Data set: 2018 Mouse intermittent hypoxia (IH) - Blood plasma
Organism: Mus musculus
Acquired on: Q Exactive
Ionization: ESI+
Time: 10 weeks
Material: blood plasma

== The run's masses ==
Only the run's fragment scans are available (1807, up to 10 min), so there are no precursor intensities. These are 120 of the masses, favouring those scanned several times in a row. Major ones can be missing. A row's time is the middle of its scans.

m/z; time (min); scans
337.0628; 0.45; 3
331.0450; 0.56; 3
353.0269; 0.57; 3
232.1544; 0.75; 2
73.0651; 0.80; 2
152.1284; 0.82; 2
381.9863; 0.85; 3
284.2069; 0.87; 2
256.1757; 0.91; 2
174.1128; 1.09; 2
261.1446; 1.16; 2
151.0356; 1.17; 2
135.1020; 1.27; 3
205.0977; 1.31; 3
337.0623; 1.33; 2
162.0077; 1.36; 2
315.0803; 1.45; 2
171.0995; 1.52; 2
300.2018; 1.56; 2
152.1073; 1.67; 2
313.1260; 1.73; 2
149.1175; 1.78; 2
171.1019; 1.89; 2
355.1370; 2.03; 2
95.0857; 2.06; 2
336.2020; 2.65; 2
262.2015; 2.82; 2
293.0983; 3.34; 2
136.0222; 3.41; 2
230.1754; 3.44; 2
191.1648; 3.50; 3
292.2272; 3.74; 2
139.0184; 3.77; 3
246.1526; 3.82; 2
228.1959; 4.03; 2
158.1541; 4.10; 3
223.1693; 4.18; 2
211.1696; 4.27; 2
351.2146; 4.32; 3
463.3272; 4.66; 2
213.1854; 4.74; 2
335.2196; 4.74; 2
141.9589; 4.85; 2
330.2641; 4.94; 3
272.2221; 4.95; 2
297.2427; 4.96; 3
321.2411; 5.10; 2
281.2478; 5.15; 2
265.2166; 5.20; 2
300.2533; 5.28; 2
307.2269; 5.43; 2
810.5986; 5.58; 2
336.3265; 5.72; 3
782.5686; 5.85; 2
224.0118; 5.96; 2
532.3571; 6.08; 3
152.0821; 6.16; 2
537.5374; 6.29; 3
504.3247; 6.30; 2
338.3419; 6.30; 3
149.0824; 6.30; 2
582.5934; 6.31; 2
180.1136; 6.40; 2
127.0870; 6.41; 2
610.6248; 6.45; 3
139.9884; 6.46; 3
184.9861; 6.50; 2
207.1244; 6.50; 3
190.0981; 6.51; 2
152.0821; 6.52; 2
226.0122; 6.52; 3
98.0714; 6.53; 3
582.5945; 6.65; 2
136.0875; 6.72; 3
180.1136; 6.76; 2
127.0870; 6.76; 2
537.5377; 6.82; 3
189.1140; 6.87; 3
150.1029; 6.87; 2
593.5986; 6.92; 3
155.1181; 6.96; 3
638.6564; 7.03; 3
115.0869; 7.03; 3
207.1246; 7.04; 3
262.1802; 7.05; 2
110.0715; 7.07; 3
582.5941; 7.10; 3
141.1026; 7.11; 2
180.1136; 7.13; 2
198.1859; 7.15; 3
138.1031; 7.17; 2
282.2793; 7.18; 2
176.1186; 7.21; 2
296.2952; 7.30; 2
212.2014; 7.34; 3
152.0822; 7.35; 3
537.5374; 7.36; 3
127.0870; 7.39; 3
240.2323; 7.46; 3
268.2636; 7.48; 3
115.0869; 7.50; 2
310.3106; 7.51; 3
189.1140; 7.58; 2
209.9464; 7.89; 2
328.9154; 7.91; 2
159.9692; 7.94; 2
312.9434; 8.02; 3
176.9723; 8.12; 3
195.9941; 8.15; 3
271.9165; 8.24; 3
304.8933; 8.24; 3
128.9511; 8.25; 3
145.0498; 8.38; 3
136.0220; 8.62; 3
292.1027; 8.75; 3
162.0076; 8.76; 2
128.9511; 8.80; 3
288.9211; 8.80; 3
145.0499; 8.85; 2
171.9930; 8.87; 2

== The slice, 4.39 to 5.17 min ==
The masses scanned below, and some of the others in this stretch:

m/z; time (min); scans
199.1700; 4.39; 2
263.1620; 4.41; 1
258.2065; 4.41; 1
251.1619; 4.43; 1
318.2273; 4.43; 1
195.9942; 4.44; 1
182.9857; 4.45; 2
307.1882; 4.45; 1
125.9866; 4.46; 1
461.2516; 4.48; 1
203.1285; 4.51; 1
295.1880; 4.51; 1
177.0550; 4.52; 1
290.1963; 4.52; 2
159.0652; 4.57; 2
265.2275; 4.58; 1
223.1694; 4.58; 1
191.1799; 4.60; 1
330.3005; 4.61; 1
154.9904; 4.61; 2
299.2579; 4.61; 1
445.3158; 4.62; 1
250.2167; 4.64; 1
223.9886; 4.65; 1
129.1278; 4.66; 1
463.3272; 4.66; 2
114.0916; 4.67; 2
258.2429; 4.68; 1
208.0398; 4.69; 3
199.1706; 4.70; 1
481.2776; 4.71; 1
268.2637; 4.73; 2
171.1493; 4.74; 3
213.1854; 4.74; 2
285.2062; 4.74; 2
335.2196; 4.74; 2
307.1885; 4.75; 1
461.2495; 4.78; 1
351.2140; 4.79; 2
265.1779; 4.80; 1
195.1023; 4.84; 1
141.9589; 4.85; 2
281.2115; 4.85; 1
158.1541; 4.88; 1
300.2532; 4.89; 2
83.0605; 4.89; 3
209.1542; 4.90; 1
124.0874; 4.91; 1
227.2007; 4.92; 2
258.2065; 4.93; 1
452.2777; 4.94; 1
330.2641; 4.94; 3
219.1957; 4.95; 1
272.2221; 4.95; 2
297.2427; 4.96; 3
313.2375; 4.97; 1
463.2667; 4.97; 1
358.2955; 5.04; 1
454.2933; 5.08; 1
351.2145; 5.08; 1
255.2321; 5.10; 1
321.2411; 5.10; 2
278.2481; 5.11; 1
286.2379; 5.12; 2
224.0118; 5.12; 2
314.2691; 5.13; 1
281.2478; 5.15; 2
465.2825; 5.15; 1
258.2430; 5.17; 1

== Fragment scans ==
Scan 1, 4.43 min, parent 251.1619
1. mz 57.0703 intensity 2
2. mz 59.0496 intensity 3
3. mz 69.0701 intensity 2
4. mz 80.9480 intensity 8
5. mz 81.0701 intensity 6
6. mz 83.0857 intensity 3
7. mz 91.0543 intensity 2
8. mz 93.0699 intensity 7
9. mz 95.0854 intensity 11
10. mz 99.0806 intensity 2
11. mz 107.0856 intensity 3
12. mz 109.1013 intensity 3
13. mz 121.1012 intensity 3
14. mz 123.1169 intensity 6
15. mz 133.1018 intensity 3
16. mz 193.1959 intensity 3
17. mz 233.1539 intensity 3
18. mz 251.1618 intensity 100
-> Likely formula C13H24O3 ([M+Na]+, ion C13H24NaO3+). This ion alone may not settle the call. Estimated probability 0.83.
Annotated peaks:
m/z 251.1618 C13H24NaO3+ precursor
m/z 133.1018 C10H13+
m/z 123.1169 C9H15+ (C4H9NaO3 lost)
m/z 121.1012 C9H13+
m/z 109.1013 C8H13+ (C5H11NaO3 lost)
m/z 107.0856 C8H11+
m/z 99.0806 C6H11O+ (C7H13NaO2 lost)
m/z 95.0854 C7H11+ (C6H13NaO3 lost)
m/z 93.0699 C7H9+
m/z 91.0543 C7H7+
m/z 83.0857 C6H11+ (C7H13NaO3 lost)
m/z 81.0701 C6H9+ (C7H15NaO3 lost)
m/z 69.0701 C5H9+ (C8H15NaO3 lost)
m/z 59.0496 C3H7O+ (C10H17NaO2 lost)
m/z 57.0703 C4H9+ (C9H15NaO3 lost)

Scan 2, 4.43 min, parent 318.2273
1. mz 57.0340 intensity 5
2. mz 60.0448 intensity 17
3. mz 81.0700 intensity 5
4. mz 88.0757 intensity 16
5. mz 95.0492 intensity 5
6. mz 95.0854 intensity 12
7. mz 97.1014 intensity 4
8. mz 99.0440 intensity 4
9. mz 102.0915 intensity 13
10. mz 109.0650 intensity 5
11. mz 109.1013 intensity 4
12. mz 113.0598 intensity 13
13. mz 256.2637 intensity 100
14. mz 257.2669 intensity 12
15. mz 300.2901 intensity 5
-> The ion is C16H32NO5+. A better scan would help confirm this.

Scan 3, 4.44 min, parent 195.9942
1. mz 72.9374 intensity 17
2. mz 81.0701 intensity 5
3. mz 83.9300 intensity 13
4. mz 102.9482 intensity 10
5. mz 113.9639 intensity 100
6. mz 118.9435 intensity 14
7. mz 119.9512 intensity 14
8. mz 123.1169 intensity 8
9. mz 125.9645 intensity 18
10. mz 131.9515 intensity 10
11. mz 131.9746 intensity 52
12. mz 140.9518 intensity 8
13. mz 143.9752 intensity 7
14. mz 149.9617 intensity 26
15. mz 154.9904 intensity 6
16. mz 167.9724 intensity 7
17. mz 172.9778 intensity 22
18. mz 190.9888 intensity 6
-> Likely inorganic or metal-containing ion. Estimated probability 0.80.

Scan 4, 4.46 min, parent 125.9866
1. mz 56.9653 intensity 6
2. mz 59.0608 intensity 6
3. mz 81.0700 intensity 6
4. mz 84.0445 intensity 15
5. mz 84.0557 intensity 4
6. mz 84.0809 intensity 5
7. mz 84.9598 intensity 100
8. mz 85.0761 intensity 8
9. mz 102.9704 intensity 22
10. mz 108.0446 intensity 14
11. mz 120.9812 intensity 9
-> Likely calcium adduct ion: CaC3H4NO2+. Estimated probability 0.65.

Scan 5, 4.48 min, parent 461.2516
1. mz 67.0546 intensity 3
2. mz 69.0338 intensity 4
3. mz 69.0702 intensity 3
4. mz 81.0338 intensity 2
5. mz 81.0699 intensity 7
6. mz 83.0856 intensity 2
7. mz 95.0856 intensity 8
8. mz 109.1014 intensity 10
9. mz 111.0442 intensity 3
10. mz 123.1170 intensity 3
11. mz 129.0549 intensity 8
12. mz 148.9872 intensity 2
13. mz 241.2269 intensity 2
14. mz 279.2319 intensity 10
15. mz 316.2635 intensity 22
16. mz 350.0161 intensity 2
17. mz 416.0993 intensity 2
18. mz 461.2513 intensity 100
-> Ion formula probably C24H38NaO7+. This ion alone may not settle the call. Estimated probability 0.69.
Annotated peaks:
m/z 461.2513 C24H38NaO7+ precursor
m/z 279.2319 C18H31O2+ (C6H7NaO5 lost)
m/z 129.0549 C6H9O3+
m/z 123.1170 C9H15+
m/z 111.0442 C6H7O2+
m/z 109.1014 C8H13+
m/z 95.0856 C7H11+
m/z 83.0856 C6H11+
m/z 81.0699 C6H9+
m/z 81.0338 C5H5O+
m/z 69.0702 C5H9+
m/z 69.0338 C4H5O+
m/z 67.0546 C5H7+

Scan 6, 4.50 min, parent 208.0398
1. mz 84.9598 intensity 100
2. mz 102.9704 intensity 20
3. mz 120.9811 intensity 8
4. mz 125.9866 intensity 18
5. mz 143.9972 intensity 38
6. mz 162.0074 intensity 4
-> Likely calcium adduct ion: CaC7H10N3O2+. Estimated probability 0.80.

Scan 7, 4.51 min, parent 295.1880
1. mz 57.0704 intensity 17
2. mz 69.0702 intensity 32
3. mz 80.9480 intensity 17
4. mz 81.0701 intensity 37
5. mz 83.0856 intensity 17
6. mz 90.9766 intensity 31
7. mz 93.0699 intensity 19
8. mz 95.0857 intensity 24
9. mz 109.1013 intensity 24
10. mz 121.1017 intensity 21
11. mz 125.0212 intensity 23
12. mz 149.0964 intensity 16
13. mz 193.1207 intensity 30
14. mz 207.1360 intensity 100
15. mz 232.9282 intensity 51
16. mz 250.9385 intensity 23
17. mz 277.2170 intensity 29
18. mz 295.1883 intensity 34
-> Likely formula C15H28O4 ([M+Na]+, ion C15H28NaO4+). Estimated probability 0.74.
Annotated peaks:
m/z 295.1883 C15H28NaO4+ precursor
m/z 207.1360 C11H20NaO2+ (C4H8O2 lost)
m/z 193.1207 C10H18NaO2+ (C5H10O2 lost)
m/z 149.0964 C10H13O+
m/z 125.0212 C4H6NaO3+ (C11H22O lost)
m/z 121.1017 C9H13+
m/z 109.1013 C8H13+ (C7H15NaO4 lost)
m/z 95.0857 C7H11+
m/z 93.0699 C7H9+
m/z 83.0856 C6H11+
m/z 81.0701 C6H9+
m/z 69.0702 C5H9+
m/z 57.0704 C4H9+

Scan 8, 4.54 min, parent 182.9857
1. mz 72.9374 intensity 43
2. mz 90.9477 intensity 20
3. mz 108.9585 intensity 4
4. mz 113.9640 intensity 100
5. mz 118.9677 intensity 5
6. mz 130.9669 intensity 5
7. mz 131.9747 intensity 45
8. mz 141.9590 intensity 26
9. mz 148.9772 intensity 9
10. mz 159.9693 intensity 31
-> Likely inorganic or metal-containing ion. Estimated probability 0.80.

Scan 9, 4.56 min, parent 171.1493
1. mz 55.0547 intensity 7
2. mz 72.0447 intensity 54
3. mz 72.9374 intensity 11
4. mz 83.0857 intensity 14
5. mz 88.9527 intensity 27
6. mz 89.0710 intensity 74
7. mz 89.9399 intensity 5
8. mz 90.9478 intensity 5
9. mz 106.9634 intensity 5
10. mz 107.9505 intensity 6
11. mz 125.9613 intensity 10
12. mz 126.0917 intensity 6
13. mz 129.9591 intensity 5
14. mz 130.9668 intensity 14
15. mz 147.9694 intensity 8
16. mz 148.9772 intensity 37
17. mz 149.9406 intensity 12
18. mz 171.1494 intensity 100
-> The ion is C9H19N2O+. Estimated probability 0.96.
Annotated peaks:
m/z 171.1494 C9H19N2O+ precursor
m/z 126.0917 C7H12NO+ (C2H7N lost)
m/z 89.0710 C3H9N2O+ (C6H10 lost)
m/z 83.0857 C6H11+ (C3H8N2O lost)
m/z 72.0447 C3H6NO+ (C6H13N lost)
m/z 55.0547 C4H7+ (C5H12N2O lost)
Candidates for C9H18N2O [M+H]+, with the chance of each:
3-Cyclohexyl-1,1-dimethylurea, CN(C)C(=O)NC1CCCCC1 38%
not listed 62%

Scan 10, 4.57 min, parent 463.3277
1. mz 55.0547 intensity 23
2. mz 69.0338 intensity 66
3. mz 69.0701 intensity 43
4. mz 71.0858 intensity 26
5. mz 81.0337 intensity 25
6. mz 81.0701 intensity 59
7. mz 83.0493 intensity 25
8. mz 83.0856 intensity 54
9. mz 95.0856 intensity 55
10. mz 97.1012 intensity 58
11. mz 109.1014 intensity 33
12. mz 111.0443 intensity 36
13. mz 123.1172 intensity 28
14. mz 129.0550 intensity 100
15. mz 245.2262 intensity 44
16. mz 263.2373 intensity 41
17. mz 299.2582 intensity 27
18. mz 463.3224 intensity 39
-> Likely formula C24H46O8 ([M+H]+, ion C24H47O8+). Estimated probability 0.78. Class: Fatty Acyls.
Annotated peaks:
m/z 463.3224 C24H47O8+ precursor
m/z 299.2582 C18H35O3+ (C6H12O5 lost)
m/z 245.2262 C18H29+
m/z 129.0550 C6H9O3+
m/z 123.1172 C9H15+
m/z 111.0443 C6H7O2+
m/z 109.1014 C8H13+
m/z 97.1012 C7H13+
m/z 95.0856 C7H11+
m/z 83.0856 C6H11+
m/z 83.0493 C5H7O+
m/z 81.0701 C6H9+
m/z 81.0337 C5H5O+
m/z 71.0858 C5H11+
m/z 69.0701 C5H9+
m/z 69.0338 C4H5O+
m/z 55.0547 C4H7+
Candidates for C24H46O8 [M+H]+, with the chance of each:
CCCCCCCCC1OC1CCCCCCCC(=O)OCC(O)C(O)C(O)C(O)CO 9%
CCCCCCCCC(O)C(O)CCCCCCCC(=O)OCC(O)C1OCC(O)C1O (in silico) 7%
not listed 84%

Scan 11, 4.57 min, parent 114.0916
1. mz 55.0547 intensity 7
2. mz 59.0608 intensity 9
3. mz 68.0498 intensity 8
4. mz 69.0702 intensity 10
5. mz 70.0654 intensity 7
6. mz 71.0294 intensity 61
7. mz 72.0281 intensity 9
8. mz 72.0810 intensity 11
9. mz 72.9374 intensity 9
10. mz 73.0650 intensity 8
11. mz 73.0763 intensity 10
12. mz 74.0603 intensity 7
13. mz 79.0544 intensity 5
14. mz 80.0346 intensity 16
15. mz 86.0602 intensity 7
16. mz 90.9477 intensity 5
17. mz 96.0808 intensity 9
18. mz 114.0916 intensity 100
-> Likely formula C6H11NO ([M+H]+, ion C6H12NO+).

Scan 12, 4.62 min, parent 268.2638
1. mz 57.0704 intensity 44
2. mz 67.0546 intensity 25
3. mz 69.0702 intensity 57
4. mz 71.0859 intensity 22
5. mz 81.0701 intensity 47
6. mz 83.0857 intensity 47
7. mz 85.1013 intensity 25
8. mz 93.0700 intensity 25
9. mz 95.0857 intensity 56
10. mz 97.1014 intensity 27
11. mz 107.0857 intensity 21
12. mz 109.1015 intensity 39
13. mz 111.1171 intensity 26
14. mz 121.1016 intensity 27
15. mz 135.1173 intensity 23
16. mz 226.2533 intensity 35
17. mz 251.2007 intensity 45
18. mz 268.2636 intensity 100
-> The ion is C17H34NO+. Estimated probability 0.99.
Annotated peaks:
m/z 268.2636 C17H34NO+ precursor
m/z 226.2533 C15H32N+ (C2H2O lost)
m/z 135.1173 C10H15+
m/z 121.1016 C9H13+
m/z 111.1171 C8H15+ (C9H19NO lost)
m/z 109.1015 C8H13+ (C9H21NO lost)
m/z 107.0857 C8H11+
m/z 97.1014 C7H13+ (C10H21NO lost)
m/z 95.0857 C7H11+ (C10H23NO lost)
m/z 93.0700 C7H9+
m/z 85.1013 C6H13+ (C11H21NO lost)
m/z 83.0857 C6H11+ (C11H23NO lost)
m/z 81.0701 C6H9+ (C11H25NO lost)
m/z 71.0859 C5H11+ (C12H23NO lost)
m/z 69.0702 C5H9+ (C12H25NO lost)
m/z 67.0546 C5H7+
m/z 57.0704 C4H9+

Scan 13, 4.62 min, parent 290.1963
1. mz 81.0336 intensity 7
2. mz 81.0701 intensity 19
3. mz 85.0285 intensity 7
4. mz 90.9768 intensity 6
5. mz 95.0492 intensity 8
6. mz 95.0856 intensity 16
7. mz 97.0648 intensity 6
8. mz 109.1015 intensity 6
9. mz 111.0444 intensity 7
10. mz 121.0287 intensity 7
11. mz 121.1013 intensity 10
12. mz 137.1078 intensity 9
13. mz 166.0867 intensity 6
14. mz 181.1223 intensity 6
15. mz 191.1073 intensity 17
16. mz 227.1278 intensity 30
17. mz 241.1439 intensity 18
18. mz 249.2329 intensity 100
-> Ion formula probably C14H28NO5+. A better scan would help confirm this. Estimated probability 0.69.
Annotated peaks:
m/z 241.1439 C13H21O4+
m/z 227.1278 C12H19O4+
m/z 191.1073 C12H15O2+
m/z 181.1223 C11H17O2+
m/z 121.1013 C9H13+
m/z 121.0287 C7H5O2+
m/z 111.0444 C6H7O2+
m/z 109.1015 C8H13+ (C6H15NO5 lost)
m/z 97.0648 C6H9O+ (C8H19NO4 lost)
m/z 95.0856 C7H11+ (C7H17NO5 lost)
m/z 95.0492 C6H7O+
m/z 85.0285 C4H5O2+
m/z 81.0701 C6H9+
m/z 81.0336 C5H5O+

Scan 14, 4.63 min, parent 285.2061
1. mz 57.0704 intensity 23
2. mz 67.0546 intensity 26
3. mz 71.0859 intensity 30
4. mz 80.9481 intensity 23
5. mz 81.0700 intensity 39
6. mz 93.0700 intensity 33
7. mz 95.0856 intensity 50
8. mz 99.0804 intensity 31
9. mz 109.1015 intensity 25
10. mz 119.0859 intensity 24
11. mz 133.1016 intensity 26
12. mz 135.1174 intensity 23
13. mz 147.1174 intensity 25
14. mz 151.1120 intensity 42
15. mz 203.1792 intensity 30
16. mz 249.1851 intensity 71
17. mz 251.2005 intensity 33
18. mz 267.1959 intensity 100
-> Likely formula C16H28O4 ([M+H]+, ion C16H29O4+). Estimated probability 0.78.
Annotated peaks:
m/z 267.1959 C16H27O3+ (H2O lost)
m/z 249.1851 C16H25O2+ (2 H2O lost)
m/z 203.1792 C15H23+
m/z 151.1120 C10H15O+ (C6H14O3 lost)
m/z 147.1174 C11H15+
m/z 135.1174 C10H15+ (C6H14O4 lost)
m/z 133.1016 C10H13+
m/z 119.0859 C9H11+
m/z 109.1015 C8H13+ (C8H16O4 lost)
m/z 99.0804 C6H11O+ (C10H18O3 lost)
m/z 95.0856 C7H11+ (C9H18O4 lost)
m/z 93.0700 C7H9+ (C9H20O4 lost)
m/z 81.0700 C6H9+
m/z 71.0859 C5H11+
m/z 67.0546 C5H7+
m/z 57.0704 C4H9+

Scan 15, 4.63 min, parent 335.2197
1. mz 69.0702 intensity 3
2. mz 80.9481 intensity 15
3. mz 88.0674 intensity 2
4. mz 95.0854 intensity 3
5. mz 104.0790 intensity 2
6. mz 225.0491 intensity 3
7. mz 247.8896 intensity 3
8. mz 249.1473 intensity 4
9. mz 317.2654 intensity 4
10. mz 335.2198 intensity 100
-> The ion is C18H32NaO4+. This ion alone may not settle the call.

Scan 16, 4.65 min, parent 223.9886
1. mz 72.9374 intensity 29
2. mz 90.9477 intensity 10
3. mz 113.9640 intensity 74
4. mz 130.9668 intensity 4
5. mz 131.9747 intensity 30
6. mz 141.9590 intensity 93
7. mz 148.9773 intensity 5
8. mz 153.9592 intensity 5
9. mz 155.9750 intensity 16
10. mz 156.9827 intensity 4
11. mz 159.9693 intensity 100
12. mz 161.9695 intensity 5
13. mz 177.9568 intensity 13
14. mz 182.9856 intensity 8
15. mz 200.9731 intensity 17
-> Likely inorganic or metal-containing ion. Estimated probability 0.80.

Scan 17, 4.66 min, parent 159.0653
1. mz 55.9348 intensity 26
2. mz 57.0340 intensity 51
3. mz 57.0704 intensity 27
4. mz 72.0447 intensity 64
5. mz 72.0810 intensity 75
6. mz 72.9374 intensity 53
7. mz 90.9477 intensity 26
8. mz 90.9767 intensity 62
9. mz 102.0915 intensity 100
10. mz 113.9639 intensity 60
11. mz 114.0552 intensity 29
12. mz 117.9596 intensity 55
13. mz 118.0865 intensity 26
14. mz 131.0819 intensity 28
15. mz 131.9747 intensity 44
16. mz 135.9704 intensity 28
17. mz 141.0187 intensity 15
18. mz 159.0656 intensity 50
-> The ion is C7H11O4+. May be an in-source fragment. Much of the strong signal is not assigned to this ion.

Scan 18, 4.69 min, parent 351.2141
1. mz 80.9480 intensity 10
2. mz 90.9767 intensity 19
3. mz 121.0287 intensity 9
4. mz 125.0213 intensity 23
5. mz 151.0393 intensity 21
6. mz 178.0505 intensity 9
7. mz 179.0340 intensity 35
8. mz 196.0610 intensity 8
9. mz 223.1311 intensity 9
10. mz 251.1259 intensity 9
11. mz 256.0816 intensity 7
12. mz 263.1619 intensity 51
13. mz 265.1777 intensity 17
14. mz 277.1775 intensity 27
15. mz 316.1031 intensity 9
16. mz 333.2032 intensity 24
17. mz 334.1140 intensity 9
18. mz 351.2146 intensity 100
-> Ion formula probably C18H32NaO5+. Estimated probability 0.57.
Annotated peaks:
m/z 351.2146 C18H32NaO5+ precursor
m/z 333.2032 C18H30NaO4+ (H2O lost)
m/z 277.1775 C15H26NaO3+ (C3H6O2 lost)
m/z 265.1777 C14H26NaO3+ (C4H6O2 lost)
m/z 263.1619 C14H24NaO3+ (C4H8O2 lost)
m/z 251.1259 C12H20NaO4+ (C6H12O lost)
m/z 223.1311 C11H20NaO3+ (C7H12O2 lost)
m/z 151.0393 C8H7O3+
m/z 125.0213 C4H6NaO3+
m/z 121.0287 C7H5O2+

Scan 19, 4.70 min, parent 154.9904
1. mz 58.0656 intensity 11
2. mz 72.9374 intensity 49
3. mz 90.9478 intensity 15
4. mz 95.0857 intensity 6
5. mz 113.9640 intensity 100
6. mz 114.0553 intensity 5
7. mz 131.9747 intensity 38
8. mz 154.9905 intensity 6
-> Likely inorganic or metal-containing ion. Estimated probability 0.80.

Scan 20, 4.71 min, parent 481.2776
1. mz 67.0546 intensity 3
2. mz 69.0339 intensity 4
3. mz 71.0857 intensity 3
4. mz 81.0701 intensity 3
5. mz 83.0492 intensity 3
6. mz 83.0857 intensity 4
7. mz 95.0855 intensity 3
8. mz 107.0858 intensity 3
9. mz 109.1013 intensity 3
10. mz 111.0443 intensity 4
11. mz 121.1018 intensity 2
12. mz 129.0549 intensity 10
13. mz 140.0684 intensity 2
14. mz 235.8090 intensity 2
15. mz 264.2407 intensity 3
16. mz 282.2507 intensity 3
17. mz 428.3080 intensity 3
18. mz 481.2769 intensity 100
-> Low-mass fragments fit 129.0549 C6H9O3+, 121.1018 C9H13+, 111.0443 C6H7O2+, 109.1013 C8H13+, 107.0858 C8H11+, 95.0855 C7H11+, 83.0857 C6H11+, 83.0492 C5H7O+, 81.0701 C6H9+, 71.0857 C5H11+, 69.0339 C4H5O+, 67.0546 C5H7+. Formula: undetermined. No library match.

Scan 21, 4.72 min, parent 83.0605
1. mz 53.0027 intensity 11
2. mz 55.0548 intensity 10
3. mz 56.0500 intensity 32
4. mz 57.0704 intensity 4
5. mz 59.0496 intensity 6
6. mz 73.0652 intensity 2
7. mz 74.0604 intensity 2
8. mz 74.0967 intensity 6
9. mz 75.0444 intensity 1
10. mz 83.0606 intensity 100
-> Likely formula C4H6N2 ([M+H]+, ion C4H7N2+).

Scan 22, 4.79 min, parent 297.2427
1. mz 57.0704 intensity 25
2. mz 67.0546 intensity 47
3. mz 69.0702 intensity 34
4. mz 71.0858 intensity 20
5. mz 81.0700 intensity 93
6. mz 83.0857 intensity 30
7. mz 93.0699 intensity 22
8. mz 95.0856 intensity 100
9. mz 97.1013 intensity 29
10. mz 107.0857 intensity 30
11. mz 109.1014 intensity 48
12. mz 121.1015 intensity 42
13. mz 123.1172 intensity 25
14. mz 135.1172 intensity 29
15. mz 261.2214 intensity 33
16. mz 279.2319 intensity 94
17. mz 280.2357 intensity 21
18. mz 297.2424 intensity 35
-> The ion is C18H33O3+. Estimated probability 1.00.
Annotated peaks:
m/z 297.2424 C18H33O3+ precursor
m/z 279.2319 C18H31O2+ (H2O lost)
m/z 261.2214 C18H29O+ (2 H2O lost)
m/z 135.1172 C10H15+ (C8H18O3 lost)
m/z 123.1172 C9H15+ (C9H18O3 lost)
m/z 121.1015 C9H13+ (C9H20O3 lost)
m/z 109.1014 C8H13+ (C10H20O3 lost)
m/z 107.0857 C8H11+ (C10H22O3 lost)
m/z 97.1013 C7H13+
m/z 95.0856 C7H11+
m/z 93.0699 C7H9+
m/z 83.0857 C6H11+
m/z 81.0700 C6H9+
m/z 71.0858 C5H11+
m/z 69.0702 C5H9+
m/z 67.0546 C5H7+
m/z 57.0704 C4H9+

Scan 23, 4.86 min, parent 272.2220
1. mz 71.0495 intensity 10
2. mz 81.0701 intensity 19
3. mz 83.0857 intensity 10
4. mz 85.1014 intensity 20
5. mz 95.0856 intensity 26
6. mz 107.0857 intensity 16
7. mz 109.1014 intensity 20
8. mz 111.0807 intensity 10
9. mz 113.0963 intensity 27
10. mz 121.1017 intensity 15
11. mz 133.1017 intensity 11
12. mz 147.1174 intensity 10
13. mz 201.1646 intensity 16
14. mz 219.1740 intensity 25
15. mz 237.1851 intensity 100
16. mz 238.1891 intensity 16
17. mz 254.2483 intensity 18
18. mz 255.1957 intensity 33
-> The ion is C15H30NO3+. Estimated probability 1.00.
Annotated peaks:
m/z 255.1957 C15H27O3+ (NH3 lost)
m/z 237.1851 C15H25O2+ (H2O + NH3 lost)
m/z 219.1740 C15H23O+ (2 H2O + NH3 lost)
m/z 201.1646 C15H21+
m/z 147.1174 C11H15+
m/z 133.1017 C10H13+
m/z 121.1017 C9H13+
m/z 113.0963 C7H13O+ (C8H17NO2 lost)
m/z 111.0807 C7H11O+ (C8H19NO2 lost)
m/z 109.1014 C8H13+ (C7H17NO3 lost)
m/z 107.0857 C8H11+
m/z 95.0856 C7H11+ (C8H19NO3 lost)
m/z 85.1014 C6H13+ (C9H17NO3 lost)
m/z 83.0857 C6H11+ (C9H19NO3 lost)
m/z 81.0701 C6H9+ (C9H21NO3 lost)
m/z 71.0495 C4H7O+

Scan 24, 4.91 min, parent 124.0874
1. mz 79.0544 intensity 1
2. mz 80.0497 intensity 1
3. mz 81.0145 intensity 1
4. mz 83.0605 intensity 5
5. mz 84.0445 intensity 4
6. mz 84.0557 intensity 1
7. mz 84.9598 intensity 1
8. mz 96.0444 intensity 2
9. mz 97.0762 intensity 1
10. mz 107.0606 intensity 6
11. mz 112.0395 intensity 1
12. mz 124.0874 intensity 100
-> The ion is C6H10N3+. Estimated probability 1.00.
Annotated peaks:
m/z 124.0874 C6H10N3+ precursor
m/z 107.0606 C6H7N2+ (NH3 lost)
m/z 97.0762 C5H9N2+ (HCN lost)
m/z 84.0557 C3H6N3+ (C3H4 lost)
m/z 83.0605 C4H7N2+ (C2H3N lost)
m/z 80.0497 C5H6N+ (CH4N2 lost)

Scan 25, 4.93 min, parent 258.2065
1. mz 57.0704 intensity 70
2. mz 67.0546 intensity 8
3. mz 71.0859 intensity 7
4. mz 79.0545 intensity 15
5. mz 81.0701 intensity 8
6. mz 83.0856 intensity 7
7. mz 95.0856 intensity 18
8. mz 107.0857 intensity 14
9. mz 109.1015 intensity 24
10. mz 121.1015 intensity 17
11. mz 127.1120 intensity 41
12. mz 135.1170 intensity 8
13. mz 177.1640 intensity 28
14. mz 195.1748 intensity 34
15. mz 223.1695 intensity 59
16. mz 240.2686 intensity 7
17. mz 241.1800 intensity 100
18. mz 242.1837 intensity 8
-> The ion is C14H28NO3+. Estimated probability 1.00.
Annotated peaks:
m/z 241.1800 C14H25O3+ (NH3 lost)
m/z 223.1695 C14H23O2+ (H2O + NH3 lost)
m/z 195.1748 C13H23O+ (CH5NO2 lost)
m/z 177.1640 C13H21+
m/z 135.1170 C10H15+
m/z 127.1120 C8H15O+ (C6H13NO2 lost)
m/z 121.1015 C9H13+
m/z 109.1015 C8H13+ (C6H15NO3 lost)
m/z 107.0857 C8H11+
m/z 95.0856 C7H11+ (C7H17NO3 lost)
m/z 83.0856 C6H11+ (C8H17NO3 lost)
m/z 81.0701 C6H9+ (C8H19NO3 lost)
m/z 79.0545 C6H7+
m/z 71.0859 C5H11+ (C9H17NO3 lost)
m/z 67.0546 C5H7+ (C9H21NO3 lost)
m/z 57.0704 C4H9+

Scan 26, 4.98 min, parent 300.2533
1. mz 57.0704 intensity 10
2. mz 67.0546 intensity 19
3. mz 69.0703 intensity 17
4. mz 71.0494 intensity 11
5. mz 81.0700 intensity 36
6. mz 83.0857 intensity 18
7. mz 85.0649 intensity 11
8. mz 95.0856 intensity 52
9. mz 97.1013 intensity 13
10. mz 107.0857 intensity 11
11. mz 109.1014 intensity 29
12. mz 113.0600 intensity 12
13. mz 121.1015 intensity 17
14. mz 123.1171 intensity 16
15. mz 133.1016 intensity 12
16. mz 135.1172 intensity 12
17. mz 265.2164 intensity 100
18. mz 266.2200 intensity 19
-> Likely formula C17H30O3 ([M+NH4]+, ion C17H34NO3+). Estimated probability 0.77.
Annotated peaks:
m/z 265.2164 C17H29O2+ (H2O + NH3 lost)
m/z 135.1172 C10H15+
m/z 133.1016 C10H13+
m/z 123.1171 C9H15+ (C8H19NO3 lost)
m/z 121.1015 C9H13+
m/z 113.0600 C6H9O2+ (C11H25NO lost)
m/z 109.1014 C8H13+ (C9H21NO3 lost)
m/z 107.0857 C8H11+
m/z 97.1013 C7H13+
m/z 95.0856 C7H11+
m/z 85.0649 C5H9O+
m/z 83.0857 C6H11+
m/z 81.0700 C6H9+
m/z 71.0494 C4H7O+
m/z 69.0703 C5H9+
m/z 67.0546 C5H7+
m/z 57.0704 C4H9+

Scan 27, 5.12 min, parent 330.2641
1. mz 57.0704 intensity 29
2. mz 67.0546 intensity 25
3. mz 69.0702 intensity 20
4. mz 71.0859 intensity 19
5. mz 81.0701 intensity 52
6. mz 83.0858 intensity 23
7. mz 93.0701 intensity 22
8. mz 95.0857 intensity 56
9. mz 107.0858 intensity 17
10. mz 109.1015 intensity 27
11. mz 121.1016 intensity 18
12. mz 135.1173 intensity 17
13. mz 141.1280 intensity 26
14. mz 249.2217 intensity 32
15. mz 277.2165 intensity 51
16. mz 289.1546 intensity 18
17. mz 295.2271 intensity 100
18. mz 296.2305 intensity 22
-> Likely formula C18H32O4 ([M+NH4]+, ion C18H36NO4+). Estimated probability 0.98.
Annotated peaks:
m/z 295.2271 C18H31O3+ (H2O + NH3 lost)
m/z 277.2165 C18H29O2+ (2 H2O + NH3 lost)
m/z 249.2217 C17H29O+
m/z 141.1280 C9H17O+ (C9H19NO3 lost)
m/z 135.1173 C10H15+
m/z 121.1016 C9H13+
m/z 109.1015 C8H13+
m/z 107.0858 C8H11+
m/z 95.0857 C7H11+
m/z 93.0701 C7H9+
m/z 83.0858 C6H11+
m/z 81.0701 C6H9+
m/z 71.0859 C5H11+
m/z 69.0702 C5H9+
m/z 67.0546 C5H7+
m/z 57.0704 C4H9+

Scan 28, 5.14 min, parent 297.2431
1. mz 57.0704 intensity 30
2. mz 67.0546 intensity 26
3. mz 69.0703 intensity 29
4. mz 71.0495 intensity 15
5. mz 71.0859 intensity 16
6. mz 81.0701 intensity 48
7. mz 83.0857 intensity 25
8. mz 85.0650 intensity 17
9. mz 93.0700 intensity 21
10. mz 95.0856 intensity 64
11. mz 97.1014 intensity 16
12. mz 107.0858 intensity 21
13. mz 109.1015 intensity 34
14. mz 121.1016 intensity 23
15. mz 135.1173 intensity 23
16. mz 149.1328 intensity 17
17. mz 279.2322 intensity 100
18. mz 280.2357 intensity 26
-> The ion is C18H33O3+. Estimated probability 1.00.
Annotated peaks:
m/z 279.2322 C18H31O2+ (H2O lost)
m/z 149.1328 C11H17+ (C7H16O3 lost)
m/z 135.1173 C10H15+ (C8H18O3 lost)
m/z 121.1016 C9H13+ (C9H20O3 lost)
m/z 109.1015 C8H13+ (C10H20O3 lost)
m/z 107.0858 C8H11+ (C10H22O3 lost)
m/z 97.1014 C7H13+
m/z 95.0856 C7H11+
m/z 93.0700 C7H9+
m/z 85.0650 C5H9O+
m/z 83.0857 C6H11+
m/z 81.0701 C6H9+
m/z 71.0859 C5H11+
m/z 71.0495 C4H7O+
m/z 69.0703 C5H9+
m/z 67.0546 C5H7+
m/z 57.0704 C4H9+

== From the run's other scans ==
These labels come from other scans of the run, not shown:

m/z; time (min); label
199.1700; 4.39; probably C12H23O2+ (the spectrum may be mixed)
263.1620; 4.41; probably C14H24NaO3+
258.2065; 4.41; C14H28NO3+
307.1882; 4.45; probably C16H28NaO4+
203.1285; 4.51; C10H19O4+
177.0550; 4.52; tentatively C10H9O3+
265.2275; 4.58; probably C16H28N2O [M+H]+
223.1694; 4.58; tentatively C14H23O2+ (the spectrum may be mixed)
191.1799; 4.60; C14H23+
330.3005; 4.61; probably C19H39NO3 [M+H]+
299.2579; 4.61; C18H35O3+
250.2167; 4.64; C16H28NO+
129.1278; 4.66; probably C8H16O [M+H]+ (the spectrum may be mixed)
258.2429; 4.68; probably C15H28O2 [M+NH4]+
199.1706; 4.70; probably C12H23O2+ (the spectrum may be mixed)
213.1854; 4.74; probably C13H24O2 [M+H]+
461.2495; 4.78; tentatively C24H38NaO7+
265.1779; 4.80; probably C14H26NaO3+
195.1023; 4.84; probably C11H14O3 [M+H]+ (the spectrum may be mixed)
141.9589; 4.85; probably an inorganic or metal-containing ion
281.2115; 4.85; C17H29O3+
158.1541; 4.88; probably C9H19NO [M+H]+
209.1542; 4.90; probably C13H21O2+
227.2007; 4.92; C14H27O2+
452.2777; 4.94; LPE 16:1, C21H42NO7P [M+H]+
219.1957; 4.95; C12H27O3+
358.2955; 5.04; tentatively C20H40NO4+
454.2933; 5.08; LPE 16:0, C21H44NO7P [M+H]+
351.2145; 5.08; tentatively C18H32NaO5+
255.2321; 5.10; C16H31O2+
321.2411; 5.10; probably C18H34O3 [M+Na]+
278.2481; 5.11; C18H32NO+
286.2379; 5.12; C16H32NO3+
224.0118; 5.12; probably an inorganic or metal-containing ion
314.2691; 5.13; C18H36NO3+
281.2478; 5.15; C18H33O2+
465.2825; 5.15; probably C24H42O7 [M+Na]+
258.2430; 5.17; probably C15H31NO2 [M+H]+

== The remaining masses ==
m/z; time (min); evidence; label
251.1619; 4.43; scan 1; probably C13H24O3 [M+Na]+
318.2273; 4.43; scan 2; probably C16H32NO5+
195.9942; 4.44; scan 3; probably an inorganic or metal-containing ion
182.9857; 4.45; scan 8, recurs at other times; probably an inorganic or metal-containing ion (perhaps background, or a peak's tail)
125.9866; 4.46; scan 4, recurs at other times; probably a calcium adduct ion (perhaps background, or a peak's tail)
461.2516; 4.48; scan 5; tentatively C24H38NaO7+
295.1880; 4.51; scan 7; probably C15H28O4 [M+Na]+
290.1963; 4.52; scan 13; tentatively C14H28NO5+
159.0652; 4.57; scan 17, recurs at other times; probably C7H11O4+ (the spectrum may be mixed) (perhaps background, or a peak's tail)
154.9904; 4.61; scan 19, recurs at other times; probably an inorganic or metal-containing ion (perhaps background, or a peak's tail)
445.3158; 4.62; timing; probably [M+H-H2O]+ of the molecule that gives 463.3272 (C24H46O8)
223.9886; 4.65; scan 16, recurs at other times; probably an inorganic or metal-containing ion (perhaps background, or a peak's tail)
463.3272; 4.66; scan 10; probably C24H46O8 [M+H]+
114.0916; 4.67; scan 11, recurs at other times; probably C6H11NO [M+H]+ (perhaps background, or a peak's tail)
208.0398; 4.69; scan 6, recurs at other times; probably a calcium adduct ion (perhaps background, or a peak's tail)
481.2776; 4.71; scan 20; unassigned
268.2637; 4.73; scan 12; C17H34NO+
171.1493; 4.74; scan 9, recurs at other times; C9H19N2O+ (perhaps background, or a peak's tail)
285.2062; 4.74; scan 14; probably C16H28O4 [M+H]+
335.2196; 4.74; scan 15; probably C18H32NaO4+
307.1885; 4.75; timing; probably [M+Na]+ of the molecule that gives 285.2062 (C16H28O4)
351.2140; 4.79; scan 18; tentatively C18H32NaO5+
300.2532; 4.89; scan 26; probably C17H30O3 [M+NH4]+
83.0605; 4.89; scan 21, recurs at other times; probably C4H6N2 [M+H]+ (perhaps background, or a peak's tail)
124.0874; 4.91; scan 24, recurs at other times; C6H10N3+ (perhaps background, or a peak's tail)
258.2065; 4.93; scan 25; C14H28NO3+
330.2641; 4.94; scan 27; probably C18H32O4 [M+NH4]+
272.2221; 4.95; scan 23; C15H30NO3+
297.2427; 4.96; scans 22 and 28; C18H33O3+
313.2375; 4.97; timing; probably [M+H]+ of the molecule that gives 330.2641 (C18H32O4)
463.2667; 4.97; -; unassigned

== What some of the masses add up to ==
- At 4.66 min, 2 masses probably come from one molecule, C24H46O8: 463.3272 [M+H]+ and 445.3158 [M+H-H2O]+.
- At 4.74 min, 2 masses probably come from one molecule, C16H28O4: 285.2062 [M+H]+ and 307.1885 [M+Na]+.
- At 4.94 min, 2 masses probably come from one molecule, C18H32O4: 330.2641 [M+NH4]+ and 313.2375 [M+H]+.